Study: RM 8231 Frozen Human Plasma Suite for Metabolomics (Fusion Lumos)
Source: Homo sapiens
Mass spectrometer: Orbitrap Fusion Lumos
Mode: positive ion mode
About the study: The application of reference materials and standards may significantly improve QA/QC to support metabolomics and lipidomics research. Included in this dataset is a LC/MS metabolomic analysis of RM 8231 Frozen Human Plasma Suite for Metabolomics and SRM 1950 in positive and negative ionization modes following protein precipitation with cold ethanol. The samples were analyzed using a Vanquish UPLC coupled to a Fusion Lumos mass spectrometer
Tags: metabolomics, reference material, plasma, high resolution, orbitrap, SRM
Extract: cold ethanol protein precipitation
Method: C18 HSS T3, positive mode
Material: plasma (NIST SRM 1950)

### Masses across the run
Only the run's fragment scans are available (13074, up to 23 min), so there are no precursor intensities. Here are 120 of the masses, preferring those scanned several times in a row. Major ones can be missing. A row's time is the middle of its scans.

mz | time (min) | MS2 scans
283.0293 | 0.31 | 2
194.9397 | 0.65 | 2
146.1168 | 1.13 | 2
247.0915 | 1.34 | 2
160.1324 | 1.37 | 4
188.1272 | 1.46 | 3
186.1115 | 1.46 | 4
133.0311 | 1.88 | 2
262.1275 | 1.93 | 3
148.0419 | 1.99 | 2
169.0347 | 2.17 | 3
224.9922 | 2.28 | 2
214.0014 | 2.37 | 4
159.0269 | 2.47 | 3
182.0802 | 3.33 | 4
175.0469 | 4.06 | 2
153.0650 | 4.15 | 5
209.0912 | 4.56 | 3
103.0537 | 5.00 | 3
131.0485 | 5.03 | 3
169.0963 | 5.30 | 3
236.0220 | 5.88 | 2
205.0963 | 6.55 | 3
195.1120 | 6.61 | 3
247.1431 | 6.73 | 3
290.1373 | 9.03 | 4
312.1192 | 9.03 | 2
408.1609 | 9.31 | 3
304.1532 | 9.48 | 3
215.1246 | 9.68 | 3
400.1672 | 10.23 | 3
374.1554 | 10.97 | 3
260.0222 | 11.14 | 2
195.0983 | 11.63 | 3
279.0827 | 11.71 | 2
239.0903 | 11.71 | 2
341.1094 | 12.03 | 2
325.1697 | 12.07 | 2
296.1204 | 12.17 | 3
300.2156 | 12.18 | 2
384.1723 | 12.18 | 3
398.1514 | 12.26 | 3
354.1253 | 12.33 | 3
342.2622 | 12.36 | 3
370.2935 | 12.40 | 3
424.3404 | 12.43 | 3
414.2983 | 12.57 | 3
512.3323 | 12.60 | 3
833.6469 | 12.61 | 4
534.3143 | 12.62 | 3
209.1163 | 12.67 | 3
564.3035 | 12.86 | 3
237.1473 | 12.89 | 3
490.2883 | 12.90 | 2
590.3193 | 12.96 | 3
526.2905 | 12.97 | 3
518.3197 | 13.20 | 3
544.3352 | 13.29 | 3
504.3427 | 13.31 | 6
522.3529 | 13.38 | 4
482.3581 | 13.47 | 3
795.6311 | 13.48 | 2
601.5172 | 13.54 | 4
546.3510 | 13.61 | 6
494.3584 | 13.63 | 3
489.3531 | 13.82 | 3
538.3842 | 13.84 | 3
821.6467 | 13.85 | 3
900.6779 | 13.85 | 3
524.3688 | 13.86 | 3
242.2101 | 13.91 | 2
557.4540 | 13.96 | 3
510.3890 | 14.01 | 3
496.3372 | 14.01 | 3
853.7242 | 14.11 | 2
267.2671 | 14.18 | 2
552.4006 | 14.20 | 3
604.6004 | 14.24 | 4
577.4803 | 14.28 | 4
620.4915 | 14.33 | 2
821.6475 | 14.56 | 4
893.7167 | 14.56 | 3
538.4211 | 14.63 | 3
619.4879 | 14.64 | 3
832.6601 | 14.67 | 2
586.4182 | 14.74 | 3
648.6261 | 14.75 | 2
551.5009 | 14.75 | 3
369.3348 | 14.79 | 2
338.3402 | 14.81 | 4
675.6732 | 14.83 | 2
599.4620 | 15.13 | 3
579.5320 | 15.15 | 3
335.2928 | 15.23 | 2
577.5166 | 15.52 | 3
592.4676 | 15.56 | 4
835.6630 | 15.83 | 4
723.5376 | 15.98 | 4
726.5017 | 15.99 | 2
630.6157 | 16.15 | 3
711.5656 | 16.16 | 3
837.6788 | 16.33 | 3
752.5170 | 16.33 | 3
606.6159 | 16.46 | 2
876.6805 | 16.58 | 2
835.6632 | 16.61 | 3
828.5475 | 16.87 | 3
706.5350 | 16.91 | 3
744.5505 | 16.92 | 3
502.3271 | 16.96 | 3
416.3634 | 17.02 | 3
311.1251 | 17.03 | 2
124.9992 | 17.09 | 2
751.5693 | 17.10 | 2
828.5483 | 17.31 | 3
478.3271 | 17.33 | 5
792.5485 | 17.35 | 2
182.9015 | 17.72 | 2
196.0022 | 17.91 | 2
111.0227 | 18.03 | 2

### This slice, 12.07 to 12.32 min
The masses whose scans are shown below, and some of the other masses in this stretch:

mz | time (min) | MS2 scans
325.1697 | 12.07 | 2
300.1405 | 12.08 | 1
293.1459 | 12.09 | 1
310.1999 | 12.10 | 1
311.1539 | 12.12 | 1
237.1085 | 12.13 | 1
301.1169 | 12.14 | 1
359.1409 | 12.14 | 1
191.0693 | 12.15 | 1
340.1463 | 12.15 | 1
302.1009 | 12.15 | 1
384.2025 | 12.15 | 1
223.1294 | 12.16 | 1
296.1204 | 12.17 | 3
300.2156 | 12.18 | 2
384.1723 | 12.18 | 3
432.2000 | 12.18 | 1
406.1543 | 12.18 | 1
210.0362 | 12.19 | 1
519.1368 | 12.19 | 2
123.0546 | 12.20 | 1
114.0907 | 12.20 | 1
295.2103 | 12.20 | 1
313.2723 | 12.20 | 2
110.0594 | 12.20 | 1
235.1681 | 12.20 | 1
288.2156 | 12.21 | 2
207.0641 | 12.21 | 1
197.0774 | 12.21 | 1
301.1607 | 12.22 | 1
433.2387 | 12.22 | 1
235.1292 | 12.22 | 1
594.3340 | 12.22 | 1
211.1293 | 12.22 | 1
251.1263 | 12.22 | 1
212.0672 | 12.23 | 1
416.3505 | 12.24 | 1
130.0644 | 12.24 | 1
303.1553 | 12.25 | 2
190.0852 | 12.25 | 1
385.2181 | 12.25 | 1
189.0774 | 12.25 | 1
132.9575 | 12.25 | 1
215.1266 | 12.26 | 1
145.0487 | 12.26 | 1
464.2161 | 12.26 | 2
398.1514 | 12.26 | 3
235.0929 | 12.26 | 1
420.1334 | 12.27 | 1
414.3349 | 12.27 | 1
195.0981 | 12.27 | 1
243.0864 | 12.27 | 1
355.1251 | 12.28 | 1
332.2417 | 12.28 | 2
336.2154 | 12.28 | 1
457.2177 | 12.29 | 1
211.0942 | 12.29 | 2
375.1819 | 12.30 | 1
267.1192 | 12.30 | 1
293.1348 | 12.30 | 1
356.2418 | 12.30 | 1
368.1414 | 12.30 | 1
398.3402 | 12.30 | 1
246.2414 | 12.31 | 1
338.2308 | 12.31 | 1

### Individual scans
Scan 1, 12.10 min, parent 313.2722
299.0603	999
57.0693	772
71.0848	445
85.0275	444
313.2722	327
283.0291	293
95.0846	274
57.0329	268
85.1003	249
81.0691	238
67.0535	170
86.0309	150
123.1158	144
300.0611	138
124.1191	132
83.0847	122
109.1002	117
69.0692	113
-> Peaks explained: 95.0846 C7H11+, 85.0275 C4H5O2+, 71.0848 C5H11+, 57.0693 C4H9+. Ion formula C19H37O3+; adduct and structure open. Likely class: Glycerolipids.

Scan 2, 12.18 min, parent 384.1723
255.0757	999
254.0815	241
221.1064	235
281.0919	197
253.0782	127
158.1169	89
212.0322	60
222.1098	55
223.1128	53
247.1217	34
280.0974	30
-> Fragments: 253.0782 C15H13N2S+, 221.1064 C15H13N2+, 158.1169 C8H16NO2+. Ion formula C21H26N3O2S+; adduct and structure open. Much of the strong signal is not assigned to this ion.

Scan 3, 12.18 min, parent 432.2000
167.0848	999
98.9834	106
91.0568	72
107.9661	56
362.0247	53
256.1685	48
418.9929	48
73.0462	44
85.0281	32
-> Peaks explained: 256.1685 C17H22NO+, 167.0848 C13H11+. Likely Diphenhydramine N-glucuronide, C[N+](C)(CCOC(c1ccccc1)c1ccccc1)C1OC(C(=O)O)C(O)C(O)C1O or a close isomer (C23H30NO7, [M]+).

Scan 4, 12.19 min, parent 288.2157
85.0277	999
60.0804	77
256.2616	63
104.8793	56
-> Fragments: 85.0277 C4H5O2+, 60.0804 C3H10N+. Ion formula C15H30NO4+; adduct and structure open. Likely class: Fatty Acyls.

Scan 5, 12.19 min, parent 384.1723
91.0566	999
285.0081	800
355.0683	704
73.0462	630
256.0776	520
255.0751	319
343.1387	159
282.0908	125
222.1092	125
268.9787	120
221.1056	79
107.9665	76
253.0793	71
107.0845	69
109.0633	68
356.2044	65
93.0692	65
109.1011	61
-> Assigned ions: 256.0776 C15H14NOS+, 91.0566 C4H11S+. Tentative composition C21H26N3O2S+. Much of the strong signal is not assigned to this ion.

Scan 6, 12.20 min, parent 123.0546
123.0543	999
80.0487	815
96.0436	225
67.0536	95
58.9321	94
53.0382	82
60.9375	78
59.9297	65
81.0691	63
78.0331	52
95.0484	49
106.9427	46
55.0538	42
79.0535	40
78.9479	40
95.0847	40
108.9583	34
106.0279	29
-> Fragment formulas: 96.0436 C5H6NO+, 80.0487 C5H6N+, 78.0331 C5H4N+, 53.0382 C4H5+. Formula C6H6N2O, ion [M+H]+. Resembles Nicotinamide (NC(=O)c1cccnc1) but not peak for peak; possibly an isomer. The isomer Isonicotinamide (NC(=O)c1ccncc1) fits about as well. (Pyridines and derivatives)

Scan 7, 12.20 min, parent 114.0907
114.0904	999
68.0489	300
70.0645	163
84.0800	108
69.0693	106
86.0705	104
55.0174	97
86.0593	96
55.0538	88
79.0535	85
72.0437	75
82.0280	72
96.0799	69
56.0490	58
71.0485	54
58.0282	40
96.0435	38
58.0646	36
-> Losses from the precursor: CH2O to 84.0800, CH3NO to 69.0693, C2H6O to 68.0489, C3H9N to 55.0174. Fragment formulas: 86.0593 C4H8NO+, 84.0800 C5H10N+, 70.0645 C4H8N+, 69.0693 C5H9+, 68.0489 C4H6N+, 55.0174 C3H3O+. Likely formula C6H11NO ([M+H]+, ion C6H12NO+).
Chance of each structure for C6H11NO [M+H]+: Caprolactam, OC1=NCCCCC1, p=0.33; 2-imino-4-methylpentanal, CC(C)CC(=N)C=O, p=0.05; 2-iminohexanal, CCCCC(=N)C=O, p=0.05; none of these, p=0.57

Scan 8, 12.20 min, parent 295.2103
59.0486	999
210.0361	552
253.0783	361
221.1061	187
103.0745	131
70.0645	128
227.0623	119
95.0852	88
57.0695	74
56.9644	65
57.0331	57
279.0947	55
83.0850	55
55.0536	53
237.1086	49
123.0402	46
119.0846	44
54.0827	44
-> By mass alone: 103.0745 C5H11O2+, 95.0852 C7H11+, 70.0645 C4H8N+, 59.0486 C3H7O+, 57.0695 C4H9+. Formula: undetermined. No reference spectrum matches.

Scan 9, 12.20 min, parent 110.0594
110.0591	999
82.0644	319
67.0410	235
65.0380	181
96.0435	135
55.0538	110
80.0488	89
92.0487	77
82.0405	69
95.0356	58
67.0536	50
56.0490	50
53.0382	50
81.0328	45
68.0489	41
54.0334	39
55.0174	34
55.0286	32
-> Fragment formulas: 82.0644 C5H8N+, 65.0380 C5H5+. Likely formula C6H7NO ([M+H]+, ion C6H8NO+).

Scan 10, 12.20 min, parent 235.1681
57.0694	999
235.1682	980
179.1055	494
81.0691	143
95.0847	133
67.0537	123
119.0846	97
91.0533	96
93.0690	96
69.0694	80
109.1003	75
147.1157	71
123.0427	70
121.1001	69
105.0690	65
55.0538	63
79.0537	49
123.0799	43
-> Losses from the precursor: C4H8 to 179.1055. Fragment formulas: 179.1055 C11H15O2+, 119.0846 C9H11+, 95.0847 C7H11+, 81.0691 C6H9+, 67.0537 C5H7+, 57.0694 C4H9+. [M+H]+ of C15H22O2; a weak lead is 3,5-Ditert-butyl-4-hydroxybenzaldehyde, CC(C)(C)c1cc(C=O)cc(C(C)(C)C)c1O or something close to it.
Chance of each structure for C15H22O2 [M+H]+: 3,5-Ditert-butyl-4-hydroxybenzaldehyde, CC(C)(C)c1cc(C=O)cc(C(C)(C)C)c1O, p=0.36; 3,5-Di-tert-butylsalicylaldehyde, CC(C)(C)c1cc(C=O)c(O)c(C(C)(C)C)c1, p=0.12; none of these, p=0.52

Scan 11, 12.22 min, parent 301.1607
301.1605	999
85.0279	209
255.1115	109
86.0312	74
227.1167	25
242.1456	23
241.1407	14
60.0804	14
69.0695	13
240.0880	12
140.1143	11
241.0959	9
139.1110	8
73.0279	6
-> By mass alone: 85.0279 C4H5O2+, 69.0695 C5H9+, 60.0804 C3H10N+. Often a marker: 85.0279 (the acylcarnitine marker); isomers are possible. Formula: undetermined. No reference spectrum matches.

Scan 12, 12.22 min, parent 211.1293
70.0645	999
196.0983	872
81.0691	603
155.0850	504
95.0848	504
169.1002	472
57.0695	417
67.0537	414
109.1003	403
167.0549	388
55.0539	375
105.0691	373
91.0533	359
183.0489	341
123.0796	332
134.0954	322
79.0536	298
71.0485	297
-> By mass alone: 134.0954 C9H12N+, 71.0485 C4H7O+, 57.0695 C4H9+, 55.0539 C4H7+. Formula: undetermined. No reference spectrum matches.

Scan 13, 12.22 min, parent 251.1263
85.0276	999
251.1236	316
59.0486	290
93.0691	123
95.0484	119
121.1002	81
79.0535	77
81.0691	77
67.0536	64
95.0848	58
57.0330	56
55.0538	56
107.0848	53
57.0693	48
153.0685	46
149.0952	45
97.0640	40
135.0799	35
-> Peaks explained: 85.0276 C4H5O2+, 59.0486 C3H7O+. Ion formula C14H19O4+; adduct and structure open.
Chance of each structure for C14H18O4 [M+H]+: C=C(CO)C(=O)OC1CC2CC1C1C2CC2OC21, p=0.06; C=C(CO)C(=O)OC1CC2CC1C1CC3OC3C21, p=0.04; none of these, p=0.90

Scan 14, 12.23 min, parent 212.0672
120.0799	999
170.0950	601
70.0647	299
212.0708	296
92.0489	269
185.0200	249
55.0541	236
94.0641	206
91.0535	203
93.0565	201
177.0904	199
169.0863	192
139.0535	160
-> Likely Indole-3-propionic acid, O=C(O)CCc1c[nH]c2ccccc12 (C11H11NO2, [M+Na]+). This ion alone may not settle the call.

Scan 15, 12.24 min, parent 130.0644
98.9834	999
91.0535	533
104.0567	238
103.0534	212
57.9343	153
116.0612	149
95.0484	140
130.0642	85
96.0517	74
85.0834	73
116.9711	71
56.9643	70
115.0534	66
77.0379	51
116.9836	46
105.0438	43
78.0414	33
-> Losses from the precursor: HCN to 103.0534. Ion formula C9H8N+; adduct and structure open. This scan alone may not settle the call. Much of the strong signal is not assigned to this ion.

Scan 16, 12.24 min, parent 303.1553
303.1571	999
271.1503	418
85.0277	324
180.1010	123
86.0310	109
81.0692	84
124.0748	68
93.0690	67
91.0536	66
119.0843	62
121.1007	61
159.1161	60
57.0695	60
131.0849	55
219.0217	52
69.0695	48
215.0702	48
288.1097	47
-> By mass alone: 124.0748 C7H10NO+, 93.0690 C7H9+, 91.0536 C7H7+, 85.0277 C4H5O2+, 81.0692 C6H9+. Often a marker: 91.0536 (benzyl or tropylium); isomers are possible. Formula: undetermined. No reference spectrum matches.

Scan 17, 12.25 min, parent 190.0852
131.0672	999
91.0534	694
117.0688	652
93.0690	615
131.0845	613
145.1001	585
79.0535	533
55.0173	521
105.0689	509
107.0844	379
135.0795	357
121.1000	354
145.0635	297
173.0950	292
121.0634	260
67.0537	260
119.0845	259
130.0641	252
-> Elutes with scan 14, and together they fit one molecule, C11H11NO2, as [M+Na]+ there and [M+H]+ here. The ion is then C11H12NO2+.

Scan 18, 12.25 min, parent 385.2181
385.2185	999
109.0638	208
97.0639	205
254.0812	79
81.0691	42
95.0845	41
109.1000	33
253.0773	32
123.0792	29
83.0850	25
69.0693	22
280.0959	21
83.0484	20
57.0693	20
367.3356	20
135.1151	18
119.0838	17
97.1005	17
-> By mass alone: 109.1000 C8H13+, 109.0638 C7H9O+, 97.0639 C6H9O+, 95.0845 C7H11+, 81.0691 C6H9+. Formula: undetermined. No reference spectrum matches.

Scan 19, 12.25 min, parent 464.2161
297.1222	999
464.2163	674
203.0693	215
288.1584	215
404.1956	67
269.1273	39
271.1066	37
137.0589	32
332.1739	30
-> Likely formula C26H29N3O5 ([M+H]+, ion C26H30N3O5+).

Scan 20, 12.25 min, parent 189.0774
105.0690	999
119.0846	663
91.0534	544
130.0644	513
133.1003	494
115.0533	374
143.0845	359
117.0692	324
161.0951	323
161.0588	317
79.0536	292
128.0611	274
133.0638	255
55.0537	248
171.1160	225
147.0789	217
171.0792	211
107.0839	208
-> By mass alone: 143.0845 C11H11+, 130.0644 C9H8N+, 119.0846 C9H11+, 117.0692 C9H9+, 115.0533 C9H7+. Often a marker: 130.0644 (indole methylene); isomers are possible. Formula: undetermined. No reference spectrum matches.

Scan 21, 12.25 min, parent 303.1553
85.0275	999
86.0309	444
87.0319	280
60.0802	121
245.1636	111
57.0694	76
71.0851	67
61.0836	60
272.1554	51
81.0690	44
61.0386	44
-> Fragment formulas: 85.0275 C4H5O2+, 57.0694 C4H9+. Likely formula C16H24O4 ([M+Na]+, ion C16H24NaO4+).

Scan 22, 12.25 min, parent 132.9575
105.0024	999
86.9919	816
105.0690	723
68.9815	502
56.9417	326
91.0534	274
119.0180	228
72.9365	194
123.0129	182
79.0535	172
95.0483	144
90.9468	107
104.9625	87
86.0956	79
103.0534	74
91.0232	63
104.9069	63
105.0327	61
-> Losses from the precursor: C2H2O to 90.9468, C2H4O2 to 72.9365. Formula: undetermined. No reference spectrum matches.

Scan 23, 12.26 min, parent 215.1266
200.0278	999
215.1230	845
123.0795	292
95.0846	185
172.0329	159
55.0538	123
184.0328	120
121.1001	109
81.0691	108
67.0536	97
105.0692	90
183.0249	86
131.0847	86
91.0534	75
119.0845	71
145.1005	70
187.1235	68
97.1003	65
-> By mass alone: 123.0795 C8H11O+, 121.1001 C9H13+, 95.0846 C7H11+, 81.0691 C6H9+, 55.0538 C4H7+. Formula: undetermined. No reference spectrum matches.

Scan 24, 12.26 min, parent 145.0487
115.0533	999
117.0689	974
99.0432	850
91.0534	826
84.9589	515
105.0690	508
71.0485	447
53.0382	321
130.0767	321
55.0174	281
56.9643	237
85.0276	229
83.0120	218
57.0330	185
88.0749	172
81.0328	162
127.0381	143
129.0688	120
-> Losses from the precursor: CH2O2 to 99.0432, C2H4O2 to 85.0276, CH2O2 + H2O to 81.0328, C2H2O3 to 71.0485. Assigned product ions: 99.0432 C5H7O2+, 71.0485 C4H7O+, 55.0174 C3H3O+, 53.0382 C4H5+. Tentative composition C6H9O4+. Much of the strong signal is not assigned to this ion.

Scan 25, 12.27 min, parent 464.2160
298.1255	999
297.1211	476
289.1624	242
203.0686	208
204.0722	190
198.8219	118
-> Ion formula C26H30N3O5+; adduct and structure open. This scan alone may not settle the call.

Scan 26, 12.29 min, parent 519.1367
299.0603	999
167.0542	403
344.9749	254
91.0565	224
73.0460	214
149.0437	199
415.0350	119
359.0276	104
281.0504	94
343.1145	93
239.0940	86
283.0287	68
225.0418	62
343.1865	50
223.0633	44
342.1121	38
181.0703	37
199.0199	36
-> Likely siloxane background ion.

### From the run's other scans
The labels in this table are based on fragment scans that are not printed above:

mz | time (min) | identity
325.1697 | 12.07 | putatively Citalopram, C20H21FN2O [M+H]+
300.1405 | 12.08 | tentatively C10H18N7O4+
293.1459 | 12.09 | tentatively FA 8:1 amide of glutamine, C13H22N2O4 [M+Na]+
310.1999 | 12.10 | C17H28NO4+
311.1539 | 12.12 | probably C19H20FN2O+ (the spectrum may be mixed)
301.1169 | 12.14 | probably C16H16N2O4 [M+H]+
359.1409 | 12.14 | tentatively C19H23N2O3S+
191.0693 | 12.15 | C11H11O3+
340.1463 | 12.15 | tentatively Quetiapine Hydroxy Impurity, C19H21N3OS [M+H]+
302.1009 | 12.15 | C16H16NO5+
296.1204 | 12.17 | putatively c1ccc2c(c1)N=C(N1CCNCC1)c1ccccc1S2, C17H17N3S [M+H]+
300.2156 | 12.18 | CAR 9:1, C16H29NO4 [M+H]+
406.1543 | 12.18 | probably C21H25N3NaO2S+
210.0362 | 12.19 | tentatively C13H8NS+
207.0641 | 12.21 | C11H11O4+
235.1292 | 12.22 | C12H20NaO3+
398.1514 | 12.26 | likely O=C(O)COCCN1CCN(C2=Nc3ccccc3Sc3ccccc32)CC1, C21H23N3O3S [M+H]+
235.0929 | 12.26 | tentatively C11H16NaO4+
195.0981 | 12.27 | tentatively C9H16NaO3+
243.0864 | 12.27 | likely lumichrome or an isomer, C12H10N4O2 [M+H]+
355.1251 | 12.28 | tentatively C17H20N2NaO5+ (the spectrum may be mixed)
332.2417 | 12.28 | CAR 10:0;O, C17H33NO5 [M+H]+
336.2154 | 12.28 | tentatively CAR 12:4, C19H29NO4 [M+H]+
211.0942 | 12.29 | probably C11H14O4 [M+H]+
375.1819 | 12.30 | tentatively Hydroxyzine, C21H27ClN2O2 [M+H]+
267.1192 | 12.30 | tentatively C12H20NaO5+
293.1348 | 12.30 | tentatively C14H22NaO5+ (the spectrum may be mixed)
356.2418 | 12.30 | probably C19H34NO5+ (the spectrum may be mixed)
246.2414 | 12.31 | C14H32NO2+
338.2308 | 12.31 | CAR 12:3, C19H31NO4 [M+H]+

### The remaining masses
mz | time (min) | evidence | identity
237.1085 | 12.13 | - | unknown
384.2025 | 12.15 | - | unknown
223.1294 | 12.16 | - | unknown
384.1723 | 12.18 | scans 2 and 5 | probably C21H26N3O2S+ (the spectrum may be mixed)
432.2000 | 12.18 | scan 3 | likely Diphenhydramine N-glucuronide or an isomer, C23H30NO7 [M]+
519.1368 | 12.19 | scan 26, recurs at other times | probably a siloxane background ion (perhaps background, or a peak's tail)
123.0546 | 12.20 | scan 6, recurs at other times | tentatively Nicotinamide or an isomer, C6H6N2O [M+H]+ (perhaps background, or a peak's tail)
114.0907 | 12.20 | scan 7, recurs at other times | probably C6H11NO [M+H]+ (perhaps background, or a peak's tail)
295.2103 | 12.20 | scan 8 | unknown
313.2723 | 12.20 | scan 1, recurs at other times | C19H37O3+ (perhaps background, or a peak's tail)
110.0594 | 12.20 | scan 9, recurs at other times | probably C6H7NO [M+H]+ (perhaps background, or a peak's tail)
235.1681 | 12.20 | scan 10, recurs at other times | tentatively 3,5-Ditert-butyl-4-hydroxybenzaldehyde or an isomer, C15H22O2 [M+H]+, usually a lab contaminant (perhaps background, or a peak's tail)
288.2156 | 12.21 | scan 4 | C15H30NO4+
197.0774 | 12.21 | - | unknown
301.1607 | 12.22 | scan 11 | unknown
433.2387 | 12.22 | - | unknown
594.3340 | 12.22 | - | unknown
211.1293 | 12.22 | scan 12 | unknown
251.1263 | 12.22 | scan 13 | C14H19O4+
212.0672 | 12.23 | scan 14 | likely Indole-3-propionic acid, C11H11NO2 [M+Na]+
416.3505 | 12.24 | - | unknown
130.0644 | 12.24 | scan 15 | probably C9H8N+ (the spectrum may be mixed)
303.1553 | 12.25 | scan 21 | probably C16H24O4 [M+Na]+
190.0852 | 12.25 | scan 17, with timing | probably [M+H]+ of the molecule that gives 212.0672 (likely Indole-3-propionic acid)
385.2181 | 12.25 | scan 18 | unknown
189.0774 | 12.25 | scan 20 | unknown
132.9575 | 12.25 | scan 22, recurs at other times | unknown (perhaps background, or a peak's tail)
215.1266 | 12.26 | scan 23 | unknown
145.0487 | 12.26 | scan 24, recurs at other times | tentatively C6H9O4+ (the spectrum may be mixed) (perhaps background, or a peak's tail)
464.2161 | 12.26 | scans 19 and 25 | probably C26H29N3O5 [M+H]+
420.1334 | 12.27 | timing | probably [M+Na]+ of the molecule that gives 398.1514 (likely O=C(O)COCCN1CCN(C2=Nc3ccccc3Sc3ccccc32)CC1)
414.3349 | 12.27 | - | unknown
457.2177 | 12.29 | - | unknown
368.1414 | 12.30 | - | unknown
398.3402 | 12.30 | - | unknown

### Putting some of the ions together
- At 12.23 min, 2 masses probably come from one molecule, likely Indole-3-propionic acid (C11H11NO2): 212.0672 [M+Na]+ and 190.0852 [M+H]+.
- At 12.26 min, 2 masses probably come from one molecule, likely O=C(O)COCCN1CCN(C2=Nc3ccccc3Sc3ccccc32)CC1 (C21H23N3O3S): 398.1514 [M+H]+ and 420.1334 [M+Na]+.